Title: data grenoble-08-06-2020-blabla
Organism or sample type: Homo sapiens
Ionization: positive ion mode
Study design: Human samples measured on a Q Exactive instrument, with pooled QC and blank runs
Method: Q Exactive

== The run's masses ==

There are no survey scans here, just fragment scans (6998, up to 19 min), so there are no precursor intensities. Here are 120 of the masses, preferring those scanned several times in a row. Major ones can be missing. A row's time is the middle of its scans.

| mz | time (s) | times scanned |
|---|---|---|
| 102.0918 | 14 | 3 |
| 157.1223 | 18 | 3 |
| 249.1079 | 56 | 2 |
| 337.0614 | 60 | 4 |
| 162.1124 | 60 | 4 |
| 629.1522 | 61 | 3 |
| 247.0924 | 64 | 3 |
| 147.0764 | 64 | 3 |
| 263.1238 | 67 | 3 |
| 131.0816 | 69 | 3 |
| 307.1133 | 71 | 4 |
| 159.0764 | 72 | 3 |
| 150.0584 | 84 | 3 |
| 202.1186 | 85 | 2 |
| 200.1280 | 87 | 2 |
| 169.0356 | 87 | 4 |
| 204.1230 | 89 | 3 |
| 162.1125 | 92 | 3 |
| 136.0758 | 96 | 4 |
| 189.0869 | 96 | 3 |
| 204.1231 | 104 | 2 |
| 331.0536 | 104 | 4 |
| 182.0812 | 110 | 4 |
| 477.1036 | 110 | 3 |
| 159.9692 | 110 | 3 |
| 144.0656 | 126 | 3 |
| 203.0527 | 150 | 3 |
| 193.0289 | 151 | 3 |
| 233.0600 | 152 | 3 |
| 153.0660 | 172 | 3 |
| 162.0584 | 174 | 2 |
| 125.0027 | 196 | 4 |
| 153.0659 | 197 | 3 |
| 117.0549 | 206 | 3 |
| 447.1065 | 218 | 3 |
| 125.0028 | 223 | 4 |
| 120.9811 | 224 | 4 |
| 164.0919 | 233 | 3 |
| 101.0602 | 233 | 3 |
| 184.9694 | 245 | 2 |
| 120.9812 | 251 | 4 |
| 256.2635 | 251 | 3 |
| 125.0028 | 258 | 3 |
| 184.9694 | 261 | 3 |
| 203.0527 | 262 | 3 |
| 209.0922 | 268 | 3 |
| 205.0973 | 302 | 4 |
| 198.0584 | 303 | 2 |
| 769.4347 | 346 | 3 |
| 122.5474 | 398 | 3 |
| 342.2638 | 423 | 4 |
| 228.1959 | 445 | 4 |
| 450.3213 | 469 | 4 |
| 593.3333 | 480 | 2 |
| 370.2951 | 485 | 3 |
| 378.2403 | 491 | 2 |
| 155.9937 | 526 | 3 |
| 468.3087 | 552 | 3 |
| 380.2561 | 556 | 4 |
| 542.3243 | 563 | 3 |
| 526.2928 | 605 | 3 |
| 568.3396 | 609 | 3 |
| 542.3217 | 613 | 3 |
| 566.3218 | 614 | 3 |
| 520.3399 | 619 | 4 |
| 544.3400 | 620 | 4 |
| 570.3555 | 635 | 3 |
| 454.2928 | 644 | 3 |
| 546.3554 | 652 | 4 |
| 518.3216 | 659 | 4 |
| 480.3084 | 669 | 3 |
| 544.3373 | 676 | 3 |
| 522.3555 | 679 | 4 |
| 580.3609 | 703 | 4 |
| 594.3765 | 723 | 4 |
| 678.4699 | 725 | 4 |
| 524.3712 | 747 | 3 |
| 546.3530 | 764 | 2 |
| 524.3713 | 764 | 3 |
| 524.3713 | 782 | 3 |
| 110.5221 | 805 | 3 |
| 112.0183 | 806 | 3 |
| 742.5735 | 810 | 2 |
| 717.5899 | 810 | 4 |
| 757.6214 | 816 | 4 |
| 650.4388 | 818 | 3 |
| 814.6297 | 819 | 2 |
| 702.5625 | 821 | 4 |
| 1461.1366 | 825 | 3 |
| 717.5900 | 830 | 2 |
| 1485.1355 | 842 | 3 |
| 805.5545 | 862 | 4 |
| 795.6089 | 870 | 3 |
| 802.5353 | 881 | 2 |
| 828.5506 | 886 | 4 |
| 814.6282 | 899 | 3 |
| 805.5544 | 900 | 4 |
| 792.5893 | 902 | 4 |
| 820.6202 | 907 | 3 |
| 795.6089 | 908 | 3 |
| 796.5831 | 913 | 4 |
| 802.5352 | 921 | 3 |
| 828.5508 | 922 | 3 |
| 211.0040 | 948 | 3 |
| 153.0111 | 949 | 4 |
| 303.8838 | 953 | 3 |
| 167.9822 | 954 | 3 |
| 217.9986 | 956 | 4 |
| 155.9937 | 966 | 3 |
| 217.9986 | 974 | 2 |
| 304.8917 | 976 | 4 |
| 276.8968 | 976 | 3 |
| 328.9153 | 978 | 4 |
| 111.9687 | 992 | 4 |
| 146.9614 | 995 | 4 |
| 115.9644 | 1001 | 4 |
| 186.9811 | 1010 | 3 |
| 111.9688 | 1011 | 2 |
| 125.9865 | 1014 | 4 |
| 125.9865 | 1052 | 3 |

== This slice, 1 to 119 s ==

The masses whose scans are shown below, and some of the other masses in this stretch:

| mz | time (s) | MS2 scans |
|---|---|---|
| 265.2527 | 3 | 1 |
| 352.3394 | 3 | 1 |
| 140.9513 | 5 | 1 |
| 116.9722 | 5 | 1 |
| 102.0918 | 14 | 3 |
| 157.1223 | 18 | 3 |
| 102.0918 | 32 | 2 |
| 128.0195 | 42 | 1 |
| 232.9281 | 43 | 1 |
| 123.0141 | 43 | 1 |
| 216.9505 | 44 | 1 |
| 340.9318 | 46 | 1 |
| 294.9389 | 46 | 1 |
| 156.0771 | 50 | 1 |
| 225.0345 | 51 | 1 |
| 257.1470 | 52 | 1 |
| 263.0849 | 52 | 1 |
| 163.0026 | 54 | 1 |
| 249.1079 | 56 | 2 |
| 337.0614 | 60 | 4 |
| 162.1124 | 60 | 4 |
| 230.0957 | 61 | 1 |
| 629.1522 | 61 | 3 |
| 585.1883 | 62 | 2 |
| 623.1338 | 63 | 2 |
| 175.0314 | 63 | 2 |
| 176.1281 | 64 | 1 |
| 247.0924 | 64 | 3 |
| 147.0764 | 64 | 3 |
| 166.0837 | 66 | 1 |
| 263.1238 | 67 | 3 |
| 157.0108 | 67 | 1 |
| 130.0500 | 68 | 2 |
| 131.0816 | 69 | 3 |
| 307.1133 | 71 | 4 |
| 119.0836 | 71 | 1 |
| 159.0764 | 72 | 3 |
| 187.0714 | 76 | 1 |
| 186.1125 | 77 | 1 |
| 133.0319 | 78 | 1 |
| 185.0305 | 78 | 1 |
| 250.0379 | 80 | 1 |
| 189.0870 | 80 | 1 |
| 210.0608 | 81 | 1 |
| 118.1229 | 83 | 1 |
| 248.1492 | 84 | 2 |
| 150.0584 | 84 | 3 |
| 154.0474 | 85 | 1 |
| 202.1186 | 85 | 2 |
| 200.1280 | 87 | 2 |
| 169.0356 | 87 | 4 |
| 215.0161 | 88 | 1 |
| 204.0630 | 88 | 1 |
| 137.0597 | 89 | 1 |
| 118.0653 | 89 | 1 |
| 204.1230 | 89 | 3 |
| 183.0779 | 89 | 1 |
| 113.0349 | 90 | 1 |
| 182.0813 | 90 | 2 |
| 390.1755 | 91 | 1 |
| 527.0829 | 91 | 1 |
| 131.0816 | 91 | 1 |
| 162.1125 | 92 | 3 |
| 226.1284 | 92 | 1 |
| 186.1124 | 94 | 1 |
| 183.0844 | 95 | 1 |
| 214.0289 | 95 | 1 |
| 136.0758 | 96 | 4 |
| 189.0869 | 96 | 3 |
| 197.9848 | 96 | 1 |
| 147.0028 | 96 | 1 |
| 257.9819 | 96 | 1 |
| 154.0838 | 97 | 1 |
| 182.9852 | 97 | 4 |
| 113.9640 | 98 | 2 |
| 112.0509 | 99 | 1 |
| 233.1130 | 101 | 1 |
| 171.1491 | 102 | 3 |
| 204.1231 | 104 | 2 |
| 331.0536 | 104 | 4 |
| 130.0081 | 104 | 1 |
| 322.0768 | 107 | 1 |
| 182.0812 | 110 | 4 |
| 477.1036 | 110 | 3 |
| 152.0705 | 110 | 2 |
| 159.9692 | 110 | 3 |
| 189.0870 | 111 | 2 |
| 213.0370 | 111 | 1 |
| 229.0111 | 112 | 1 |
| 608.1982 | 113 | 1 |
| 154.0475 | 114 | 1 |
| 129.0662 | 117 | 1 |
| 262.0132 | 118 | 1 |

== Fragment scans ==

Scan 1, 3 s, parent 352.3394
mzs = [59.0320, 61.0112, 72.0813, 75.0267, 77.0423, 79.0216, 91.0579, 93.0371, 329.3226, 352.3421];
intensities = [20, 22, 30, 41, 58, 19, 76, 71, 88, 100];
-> Small ions: 72.0813 C4H10N+. No formula scored well. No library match.

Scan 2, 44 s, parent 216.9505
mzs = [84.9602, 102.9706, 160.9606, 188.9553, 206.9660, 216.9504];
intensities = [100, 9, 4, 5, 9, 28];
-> Likely inorganic or metal-containing ion.

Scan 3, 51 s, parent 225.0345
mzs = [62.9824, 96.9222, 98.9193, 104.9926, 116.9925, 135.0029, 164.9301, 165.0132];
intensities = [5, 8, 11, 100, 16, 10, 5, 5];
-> Ranked ion formulas (unconfirmed): C7H14O4PS+ 0.14. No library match.

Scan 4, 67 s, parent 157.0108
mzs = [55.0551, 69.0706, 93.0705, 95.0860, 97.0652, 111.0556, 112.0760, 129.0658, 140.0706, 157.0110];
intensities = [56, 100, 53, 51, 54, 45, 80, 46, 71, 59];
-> No formula scored well. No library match.

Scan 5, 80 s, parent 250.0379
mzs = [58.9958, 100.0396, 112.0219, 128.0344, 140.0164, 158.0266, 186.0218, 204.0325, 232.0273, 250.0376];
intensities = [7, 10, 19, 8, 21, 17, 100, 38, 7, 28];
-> Likely formula C8H11NO6S ([M+H]+, ion C8H12NO6S+). Class: Carboxylic acids and derivatives.
Peak formulas, by exact mass:
  58.9958: C2H3S+ loss of C6H9NO6
  100.0396: C4H6NO2+ loss of C4H6O4S
  112.0219: C5H6NS+ loss of C3H6O6
  128.0344: C5H6NO3+ loss of C3H6O3S
  140.0164: C6H6NOS+ loss of C2H6O5
  186.0218: C7H8NO3S+ loss of CH2O2 + H2O
  204.0325: C7H10NO4S+ loss of CH2O2
  232.0273: C8H10NO5S+ loss of H2O
  250.0376: precursor
Possible structures for C8H11NO6S [M+H]+ (probability):
  2-(2-carboxyethyl)-1,3-thiazolidine-2,4-dicarboxylic acid, O=C(O)CCC1(C(=O)O)NC(C(=O)O)CS1: 0.37
  something else: 0.63

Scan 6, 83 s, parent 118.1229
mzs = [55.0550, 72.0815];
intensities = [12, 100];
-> [M+H]+ of C6H15NO, probably N,N-Diethylethanolamine, CCN(CC)CCO. A better scan would help confirm this.
Peak formulas, by exact mass:
  55.0550: C4H7+
  72.0815: C4H10N+ loss of C2H6O
Possible structures for C6H15NO [M+H]+ (probability):
  N,N-Diethylethanolamine, CCN(CC)CCO: 0.74
  something else: 0.26

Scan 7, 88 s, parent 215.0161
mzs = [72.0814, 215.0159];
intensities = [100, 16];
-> Best ion formula, uncertain: C6H8NaO7+. Another ion of the same compound would help confirm this. Some main peaks are unassigned, so the spectrum may be mixed.

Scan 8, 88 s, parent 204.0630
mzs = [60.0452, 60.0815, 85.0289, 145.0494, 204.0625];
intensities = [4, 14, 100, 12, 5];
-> Best ion formula, uncertain: C9H11NNaO3+. Another ion of the same compound would help confirm this.
Peak formulas, by exact mass:
  60.0452: C2H6NO+ loss of C7H5NaO2
  85.0289: C4H5O2+ loss of C5H6NNaO
  204.0625: precursor

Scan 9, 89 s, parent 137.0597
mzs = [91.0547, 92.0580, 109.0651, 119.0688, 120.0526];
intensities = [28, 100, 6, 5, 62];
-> Likely formula C8H8O2 ([M+H]+, ion C8H9O2+). Some main peaks are unassigned, so the spectrum may be mixed.

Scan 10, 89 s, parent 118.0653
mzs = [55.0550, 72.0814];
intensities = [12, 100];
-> The ion is C8H8N+. Some main peaks are unassigned, so the spectrum may be mixed.

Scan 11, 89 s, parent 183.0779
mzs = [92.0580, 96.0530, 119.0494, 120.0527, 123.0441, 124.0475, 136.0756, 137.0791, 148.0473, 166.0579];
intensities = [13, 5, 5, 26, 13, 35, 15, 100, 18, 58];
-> The ion is C11H12NaO+. Another ion of the same compound would help confirm this. Some main peaks are unassigned, so the spectrum may be mixed.

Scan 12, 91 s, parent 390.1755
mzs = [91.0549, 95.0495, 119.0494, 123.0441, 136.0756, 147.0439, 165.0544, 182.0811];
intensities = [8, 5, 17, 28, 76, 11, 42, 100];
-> Best ion formula, uncertain: C17H28NO9+.
Peak formulas, by exact mass:
  91.0549: C7H7+
  95.0495: C6H7O+
  119.0494: C8H7O+
  123.0441: C7H7O2+
  136.0756: C8H10NO+
  147.0439: C9H7O2+
  165.0544: C9H9O3+
  182.0811: C9H12NO3+

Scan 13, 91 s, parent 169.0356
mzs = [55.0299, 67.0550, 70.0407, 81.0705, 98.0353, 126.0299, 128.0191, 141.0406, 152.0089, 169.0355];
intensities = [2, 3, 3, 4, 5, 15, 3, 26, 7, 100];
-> [M+H]+ of C5H4N4O3, probably Uric acid, O=c1[nH]c(=O)c2[nH]c(O)nc2[nH]1.
Peak formulas, by exact mass:
  55.0299: C2H3N2+ loss of C3H2N2O3
  98.0353: C3H4N3O+ loss of C2HNO2
  126.0299: C4H4N3O2+ loss of HNCO
  141.0406: C4H5N4O2+ loss of CO
  169.0355: precursor
Possible structures for C5H4N4O3 [M+H]+ (probability):
  Uric acid, O=c1[nH]c(=O)c2[nH]c(O)nc2[nH]1: 0.84
  2,4-dihydro-1H-pyrazolo[4,3-d]pyrimidine-3,5,7-trione, O=c1[nH]c(=O)c2[nH][nH]c(=O)c2[nH]1: 0.04
  something else: 0.12

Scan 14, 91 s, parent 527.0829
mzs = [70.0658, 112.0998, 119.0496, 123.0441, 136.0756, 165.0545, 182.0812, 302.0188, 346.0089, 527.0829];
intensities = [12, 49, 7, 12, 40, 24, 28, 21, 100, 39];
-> Small ions: 123.0441 C7H7O2+, 70.0658 C4H8N+. No formula scored well. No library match.

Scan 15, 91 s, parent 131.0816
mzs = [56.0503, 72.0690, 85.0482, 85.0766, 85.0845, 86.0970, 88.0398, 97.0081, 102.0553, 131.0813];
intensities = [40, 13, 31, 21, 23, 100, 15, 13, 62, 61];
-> Likely formula C5H10N2O2 ([M+H]+, ion C5H11N2O2+).

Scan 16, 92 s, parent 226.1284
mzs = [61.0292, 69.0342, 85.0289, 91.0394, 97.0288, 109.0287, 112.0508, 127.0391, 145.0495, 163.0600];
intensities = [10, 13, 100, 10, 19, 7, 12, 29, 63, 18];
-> Tentatively Eleutheroside C, CCOC1OC(CO)C(O)C(O)C1O or a related isomer (C8H16O6, [M+NH4]+).
Peak formulas, by exact mass:
  61.0292: C2H5O2+ loss of C6H15NO4
  69.0342: C4H5O+
  85.0289: C4H5O2+
  91.0394: C3H7O3+ loss of C5H13NO3
  97.0288: C5H5O2+
  109.0287: C6H5O2+
  127.0391: C6H7O3+
  145.0495: C6H9O4+
  163.0600: C6H11O5+

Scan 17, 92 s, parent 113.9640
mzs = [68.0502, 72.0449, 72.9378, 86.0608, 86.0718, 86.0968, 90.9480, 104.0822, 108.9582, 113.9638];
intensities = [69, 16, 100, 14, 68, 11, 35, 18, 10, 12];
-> Likely iron adduct ion: FeC2H4NO+.

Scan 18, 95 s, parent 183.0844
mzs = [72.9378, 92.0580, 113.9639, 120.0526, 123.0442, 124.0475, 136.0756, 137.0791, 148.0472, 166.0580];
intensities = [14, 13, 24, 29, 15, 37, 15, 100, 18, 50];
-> The ion is C9H12NO3+. What was isolated is the M+1 isotope of that ion.

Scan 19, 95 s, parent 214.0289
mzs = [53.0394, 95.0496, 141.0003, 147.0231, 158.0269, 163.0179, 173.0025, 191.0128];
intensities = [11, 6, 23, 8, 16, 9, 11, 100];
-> Best ion formula, uncertain: C7H8N3O3S+. This spectrum alone may not be enough to confirm it. Some main peaks are unassigned, so the spectrum may be mixed.

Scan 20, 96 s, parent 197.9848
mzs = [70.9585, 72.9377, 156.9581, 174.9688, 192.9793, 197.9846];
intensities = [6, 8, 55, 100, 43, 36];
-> Likely inorganic or metal-containing ion.

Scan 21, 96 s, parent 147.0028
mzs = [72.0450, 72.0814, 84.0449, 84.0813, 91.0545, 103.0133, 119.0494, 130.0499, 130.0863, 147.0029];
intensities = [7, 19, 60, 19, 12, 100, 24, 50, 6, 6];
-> Neutral losses: CO2 to 103.0133. No formula scored well. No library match.

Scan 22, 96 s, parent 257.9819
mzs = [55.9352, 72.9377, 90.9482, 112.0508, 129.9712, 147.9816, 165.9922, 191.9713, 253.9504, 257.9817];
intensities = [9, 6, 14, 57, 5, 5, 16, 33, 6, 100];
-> Likely inorganic or metal-containing ion.

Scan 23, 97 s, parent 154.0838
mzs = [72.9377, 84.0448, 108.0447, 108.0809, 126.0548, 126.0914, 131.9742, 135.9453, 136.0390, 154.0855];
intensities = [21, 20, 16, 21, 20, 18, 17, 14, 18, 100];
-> The ion is C6H13NNaO2+. Another ion of the same compound would help confirm this.

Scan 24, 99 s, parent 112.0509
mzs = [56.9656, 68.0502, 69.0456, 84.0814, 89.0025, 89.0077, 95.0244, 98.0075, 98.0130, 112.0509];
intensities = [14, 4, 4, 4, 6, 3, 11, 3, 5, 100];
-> Likely formula C4H5N3O ([M+H]+, ion C4H6N3O+).

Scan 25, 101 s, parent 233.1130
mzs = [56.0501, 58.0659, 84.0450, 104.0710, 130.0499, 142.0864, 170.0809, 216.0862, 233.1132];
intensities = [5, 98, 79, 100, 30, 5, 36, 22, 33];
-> [M+H]+ of C9H16N2O5, probably gamma-Glutamyl-2-aminobutyric acid, CCC(NC(=O)CCC(N)C(=O)O)C(=O)O.
Peak formulas, by exact mass:
  56.0501: C3H6N+ loss of C6H11NO5
  58.0659: C3H8N+ loss of C6H9NO5
  84.0450: C4H6NO+ loss of C5H11NO4
  104.0710: C4H10NO2+ loss of C5H7NO3
  130.0499: C5H8NO3+ loss of C4H9NO2
  142.0864: C7H12NO2+ loss of C2H5NO3
  170.0809: C8H12NO3+ loss of CH5NO2
  233.1132: precursor
Possible structures for C9H16N2O5 [M+H]+ (probability):
  gamma-Glutamyl-2-aminobutyric acid, CCC(NC(=O)CCC(N)C(=O)O)C(=O)O: 0.82
  something else: 0.18

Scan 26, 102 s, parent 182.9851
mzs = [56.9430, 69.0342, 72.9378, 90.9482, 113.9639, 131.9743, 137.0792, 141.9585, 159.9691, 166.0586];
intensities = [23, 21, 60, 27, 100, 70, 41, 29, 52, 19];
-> Likely inorganic or metal-containing ion. A better scan would help confirm this.

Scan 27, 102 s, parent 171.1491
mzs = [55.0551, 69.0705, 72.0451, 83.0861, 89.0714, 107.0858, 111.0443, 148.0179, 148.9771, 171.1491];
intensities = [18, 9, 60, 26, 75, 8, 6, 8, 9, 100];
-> Likely formula C9H18N2O ([M+H]+, ion C9H19N2O+).
Peak formulas, by exact mass:
  55.0551: C4H7+ loss of C5H12N2O
  69.0705: C5H9+ loss of C4H10N2O
  72.0451: C3H6NO+ loss of C6H13N
  83.0861: C6H11+ loss of C3H8N2O
  89.0714: C3H9N2O+ loss of C6H10
  107.0858: C8H11+
  171.1491: precursor
Possible structures for C9H18N2O [M+H]+ (probability):
  3-Cyclohexyl-1,1-dimethylurea, CN(C)C(=O)NC1CCCCC1: 0.48
  something else: 0.52

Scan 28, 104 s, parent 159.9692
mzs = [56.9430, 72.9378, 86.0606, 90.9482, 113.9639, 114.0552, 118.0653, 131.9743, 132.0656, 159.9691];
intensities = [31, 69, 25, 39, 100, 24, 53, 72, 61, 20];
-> Likely inorganic or metal-containing ion.

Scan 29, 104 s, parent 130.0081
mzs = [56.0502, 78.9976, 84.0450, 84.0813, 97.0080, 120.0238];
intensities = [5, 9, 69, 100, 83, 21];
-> Likely aluminium adduct ion: AlC3H5NO3+.

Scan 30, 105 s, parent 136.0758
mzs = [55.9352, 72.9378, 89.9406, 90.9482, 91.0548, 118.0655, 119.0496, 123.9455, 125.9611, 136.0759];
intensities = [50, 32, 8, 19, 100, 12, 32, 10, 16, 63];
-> The ion is C8H10NO+. A better scan would help confirm this.
Peak formulas, by exact mass:
  91.0548: C7H7+ loss of CH3NO
  118.0655: C8H8N+ loss of H2O
  119.0496: C8H7O+ loss of NH3
  136.0759: precursor

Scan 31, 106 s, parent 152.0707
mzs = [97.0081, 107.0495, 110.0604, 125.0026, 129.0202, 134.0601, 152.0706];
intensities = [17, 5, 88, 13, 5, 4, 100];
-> Likely Acetaminophen, CC(=O)Nc1ccc(O)cc1 or a close isomer (C8H9NO2, [M+H]+).
Peak formulas, by exact mass:
  107.0495: C7H7O+ loss of CH3NO
  110.0604: C6H8NO+ loss of C2H2O
  134.0601: C8H8NO+ loss of H2O
  152.0706: precursor
Possible structures for C8H9NO2 [M+H]+ (probability):
  Acetaminophen, CC(=O)Nc1ccc(O)cc1: 0.41
  something else: 0.59

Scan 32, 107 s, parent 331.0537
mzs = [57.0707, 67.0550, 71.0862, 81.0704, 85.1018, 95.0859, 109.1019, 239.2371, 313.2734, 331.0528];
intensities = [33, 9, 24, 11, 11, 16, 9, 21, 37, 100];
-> Small ions: 109.1019 C8H13+, 95.0859 C7H11+, 85.1018 C6H13+, 81.0704 C6H9+, 71.0862 C5H11+, 67.0550 C5H7+. No formula scored well. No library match.

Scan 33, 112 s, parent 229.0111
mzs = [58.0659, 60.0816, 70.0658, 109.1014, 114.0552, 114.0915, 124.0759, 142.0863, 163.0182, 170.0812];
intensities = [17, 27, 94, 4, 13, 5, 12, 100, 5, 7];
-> No formula scored well. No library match.

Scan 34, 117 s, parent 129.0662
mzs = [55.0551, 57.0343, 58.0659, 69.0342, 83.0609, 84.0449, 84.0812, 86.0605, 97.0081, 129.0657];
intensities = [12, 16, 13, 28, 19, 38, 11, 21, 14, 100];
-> [M+H]+ of C5H8N2O2, probably 5,6-dihydro thymine, CC1CNC(=O)NC1=O.
Peak formulas, by exact mass:
  55.0551: C4H7+ loss of CH2N2O2
  57.0343: C3H5O+ loss of C2H4N2O
  58.0659: C3H8N+ loss of C2HNO2
  69.0342: C4H5O+ loss of CH4N2O
  83.0609: C4H7N2+ loss of CH2O2
  84.0449: C4H6NO+ loss of CH3NO
  86.0605: C4H8NO+ loss of HNCO
  129.0657: precursor
Possible structures for C5H8N2O2 [M+H]+ (probability):
  5,6-dihydro thymine, CC1CNC(=O)NC1=O: 0.82
  something else: 0.18

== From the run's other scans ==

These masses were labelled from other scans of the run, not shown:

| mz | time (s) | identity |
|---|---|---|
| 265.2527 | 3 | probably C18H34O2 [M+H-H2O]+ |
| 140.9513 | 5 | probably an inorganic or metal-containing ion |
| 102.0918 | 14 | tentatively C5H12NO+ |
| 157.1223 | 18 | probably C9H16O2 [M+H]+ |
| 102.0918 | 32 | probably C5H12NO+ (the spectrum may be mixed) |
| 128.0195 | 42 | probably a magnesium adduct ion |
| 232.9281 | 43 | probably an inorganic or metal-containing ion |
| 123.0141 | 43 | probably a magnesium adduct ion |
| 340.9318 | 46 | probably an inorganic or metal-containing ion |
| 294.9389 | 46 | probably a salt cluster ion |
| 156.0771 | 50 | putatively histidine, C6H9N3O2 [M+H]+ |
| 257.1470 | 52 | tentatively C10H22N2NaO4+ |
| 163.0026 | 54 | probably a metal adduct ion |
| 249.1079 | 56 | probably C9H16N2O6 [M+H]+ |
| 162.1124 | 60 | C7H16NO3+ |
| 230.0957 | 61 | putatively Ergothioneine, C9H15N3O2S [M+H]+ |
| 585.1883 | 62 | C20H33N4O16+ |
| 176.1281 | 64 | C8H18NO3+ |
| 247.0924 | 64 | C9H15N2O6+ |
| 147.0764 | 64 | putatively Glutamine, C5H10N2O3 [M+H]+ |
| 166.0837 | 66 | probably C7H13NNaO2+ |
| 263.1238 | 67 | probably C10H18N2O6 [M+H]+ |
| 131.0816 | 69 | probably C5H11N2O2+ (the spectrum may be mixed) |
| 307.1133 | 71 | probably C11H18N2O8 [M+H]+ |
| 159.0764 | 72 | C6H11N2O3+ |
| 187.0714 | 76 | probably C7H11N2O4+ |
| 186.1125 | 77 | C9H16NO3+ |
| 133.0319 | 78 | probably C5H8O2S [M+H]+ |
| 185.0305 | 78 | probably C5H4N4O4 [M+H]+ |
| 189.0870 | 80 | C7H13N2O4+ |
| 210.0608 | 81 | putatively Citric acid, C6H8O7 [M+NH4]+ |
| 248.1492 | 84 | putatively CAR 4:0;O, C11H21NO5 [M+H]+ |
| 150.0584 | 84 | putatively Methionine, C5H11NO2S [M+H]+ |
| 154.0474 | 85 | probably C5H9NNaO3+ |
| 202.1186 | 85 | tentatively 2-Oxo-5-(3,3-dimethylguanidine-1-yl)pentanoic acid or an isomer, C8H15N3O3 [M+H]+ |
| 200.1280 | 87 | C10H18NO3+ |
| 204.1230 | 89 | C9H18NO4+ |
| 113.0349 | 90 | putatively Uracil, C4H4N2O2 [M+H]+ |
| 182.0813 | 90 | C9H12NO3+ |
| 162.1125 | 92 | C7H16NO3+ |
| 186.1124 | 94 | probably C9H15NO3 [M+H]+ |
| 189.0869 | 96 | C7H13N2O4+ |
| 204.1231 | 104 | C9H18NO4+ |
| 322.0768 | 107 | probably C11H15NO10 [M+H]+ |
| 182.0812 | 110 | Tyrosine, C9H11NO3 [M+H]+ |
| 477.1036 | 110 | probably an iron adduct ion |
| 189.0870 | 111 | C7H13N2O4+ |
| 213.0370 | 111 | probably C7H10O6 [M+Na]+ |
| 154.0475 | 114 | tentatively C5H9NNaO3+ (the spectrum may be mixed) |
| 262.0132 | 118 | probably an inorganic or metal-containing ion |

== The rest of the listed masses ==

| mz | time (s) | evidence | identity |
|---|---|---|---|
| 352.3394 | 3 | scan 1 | unknown |
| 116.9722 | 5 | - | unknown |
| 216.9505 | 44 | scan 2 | probably an inorganic or metal-containing ion |
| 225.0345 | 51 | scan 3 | unknown |
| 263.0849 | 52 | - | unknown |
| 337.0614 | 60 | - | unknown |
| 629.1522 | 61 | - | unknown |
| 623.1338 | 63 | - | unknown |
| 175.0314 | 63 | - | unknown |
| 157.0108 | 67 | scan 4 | unknown |
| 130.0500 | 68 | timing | probably [M+H-NH3]+ of the molecule that gives 147.0764 (putatively Glutamine) |
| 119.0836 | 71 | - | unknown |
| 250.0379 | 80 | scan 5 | probably C8H11NO6S [M+H]+ |
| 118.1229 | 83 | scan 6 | likely N,N-Diethylethanolamine, C6H15NO [M+H]+, usually a lab contaminant |
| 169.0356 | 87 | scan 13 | likely Uric acid, C5H4N4O3 [M+H]+ |
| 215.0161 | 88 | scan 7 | tentatively C6H8NaO7+ (the spectrum may be mixed) |
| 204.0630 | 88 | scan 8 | tentatively C9H11NNaO3+ |
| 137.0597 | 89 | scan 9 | probably C8H8O2 [M+H]+ (the spectrum may be mixed) |
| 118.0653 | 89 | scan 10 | probably C8H8N+ (the spectrum may be mixed) |
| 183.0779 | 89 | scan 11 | probably C11H12NaO+ (the spectrum may be mixed) |
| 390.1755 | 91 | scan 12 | tentatively C17H28NO9+ |
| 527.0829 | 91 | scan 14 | unknown |
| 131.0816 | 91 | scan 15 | probably C5H10N2O2 [M+H]+ |
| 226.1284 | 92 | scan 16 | tentatively Eleutheroside C or an isomer, C8H16O6 [M+NH4]+ |
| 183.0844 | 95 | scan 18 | perhaps an isotope peak of C9H12NO3+ |
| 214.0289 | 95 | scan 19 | tentatively C7H8N3O3S+ (the spectrum may be mixed) |
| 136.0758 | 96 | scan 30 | probably C8H10NO+ |
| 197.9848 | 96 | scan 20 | probably an inorganic or metal-containing ion |
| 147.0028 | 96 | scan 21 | unknown |
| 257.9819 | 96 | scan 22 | probably an inorganic or metal-containing ion |
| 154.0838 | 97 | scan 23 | probably C6H13NNaO2+ |
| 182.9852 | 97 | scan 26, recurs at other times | probably an inorganic or metal-containing ion (perhaps background, or a peak's tail) |
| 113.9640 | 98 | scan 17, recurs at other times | probably an iron adduct ion (perhaps background, or a peak's tail) |
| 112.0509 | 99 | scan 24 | probably C4H5N3O [M+H]+ |
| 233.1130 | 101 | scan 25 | likely gamma-Glutamyl-2-aminobutyric acid, C9H16N2O5 [M+H]+ |
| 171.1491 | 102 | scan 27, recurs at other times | probably C9H18N2O [M+H]+ (perhaps background, or a peak's tail) |
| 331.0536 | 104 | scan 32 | unknown |
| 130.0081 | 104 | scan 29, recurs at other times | probably an aluminium adduct ion (perhaps background, or a peak's tail) |
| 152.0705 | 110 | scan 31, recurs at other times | likely Acetaminophen or an isomer, C8H9NO2 [M+H]+ (perhaps background, or a peak's tail) |
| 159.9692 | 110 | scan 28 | probably an inorganic or metal-containing ion |
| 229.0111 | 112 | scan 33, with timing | probably [M+K]+ of the molecule that gives 213.0370 (C7H10O6) |
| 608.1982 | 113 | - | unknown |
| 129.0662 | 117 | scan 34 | likely 5,6-dihydro thymine, C5H8N2O2 [M+H]+ |

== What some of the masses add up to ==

- At 64 s, 2 masses probably come from one molecule, putatively Glutamine (C5H10N2O3): 147.0764 [M+H]+ and 130.0500 [M+H-NH3]+.
- At 111 s, 2 masses probably come from one molecule, C7H10O6: 213.0370 [M+Na]+ and 229.0111 [M+K]+.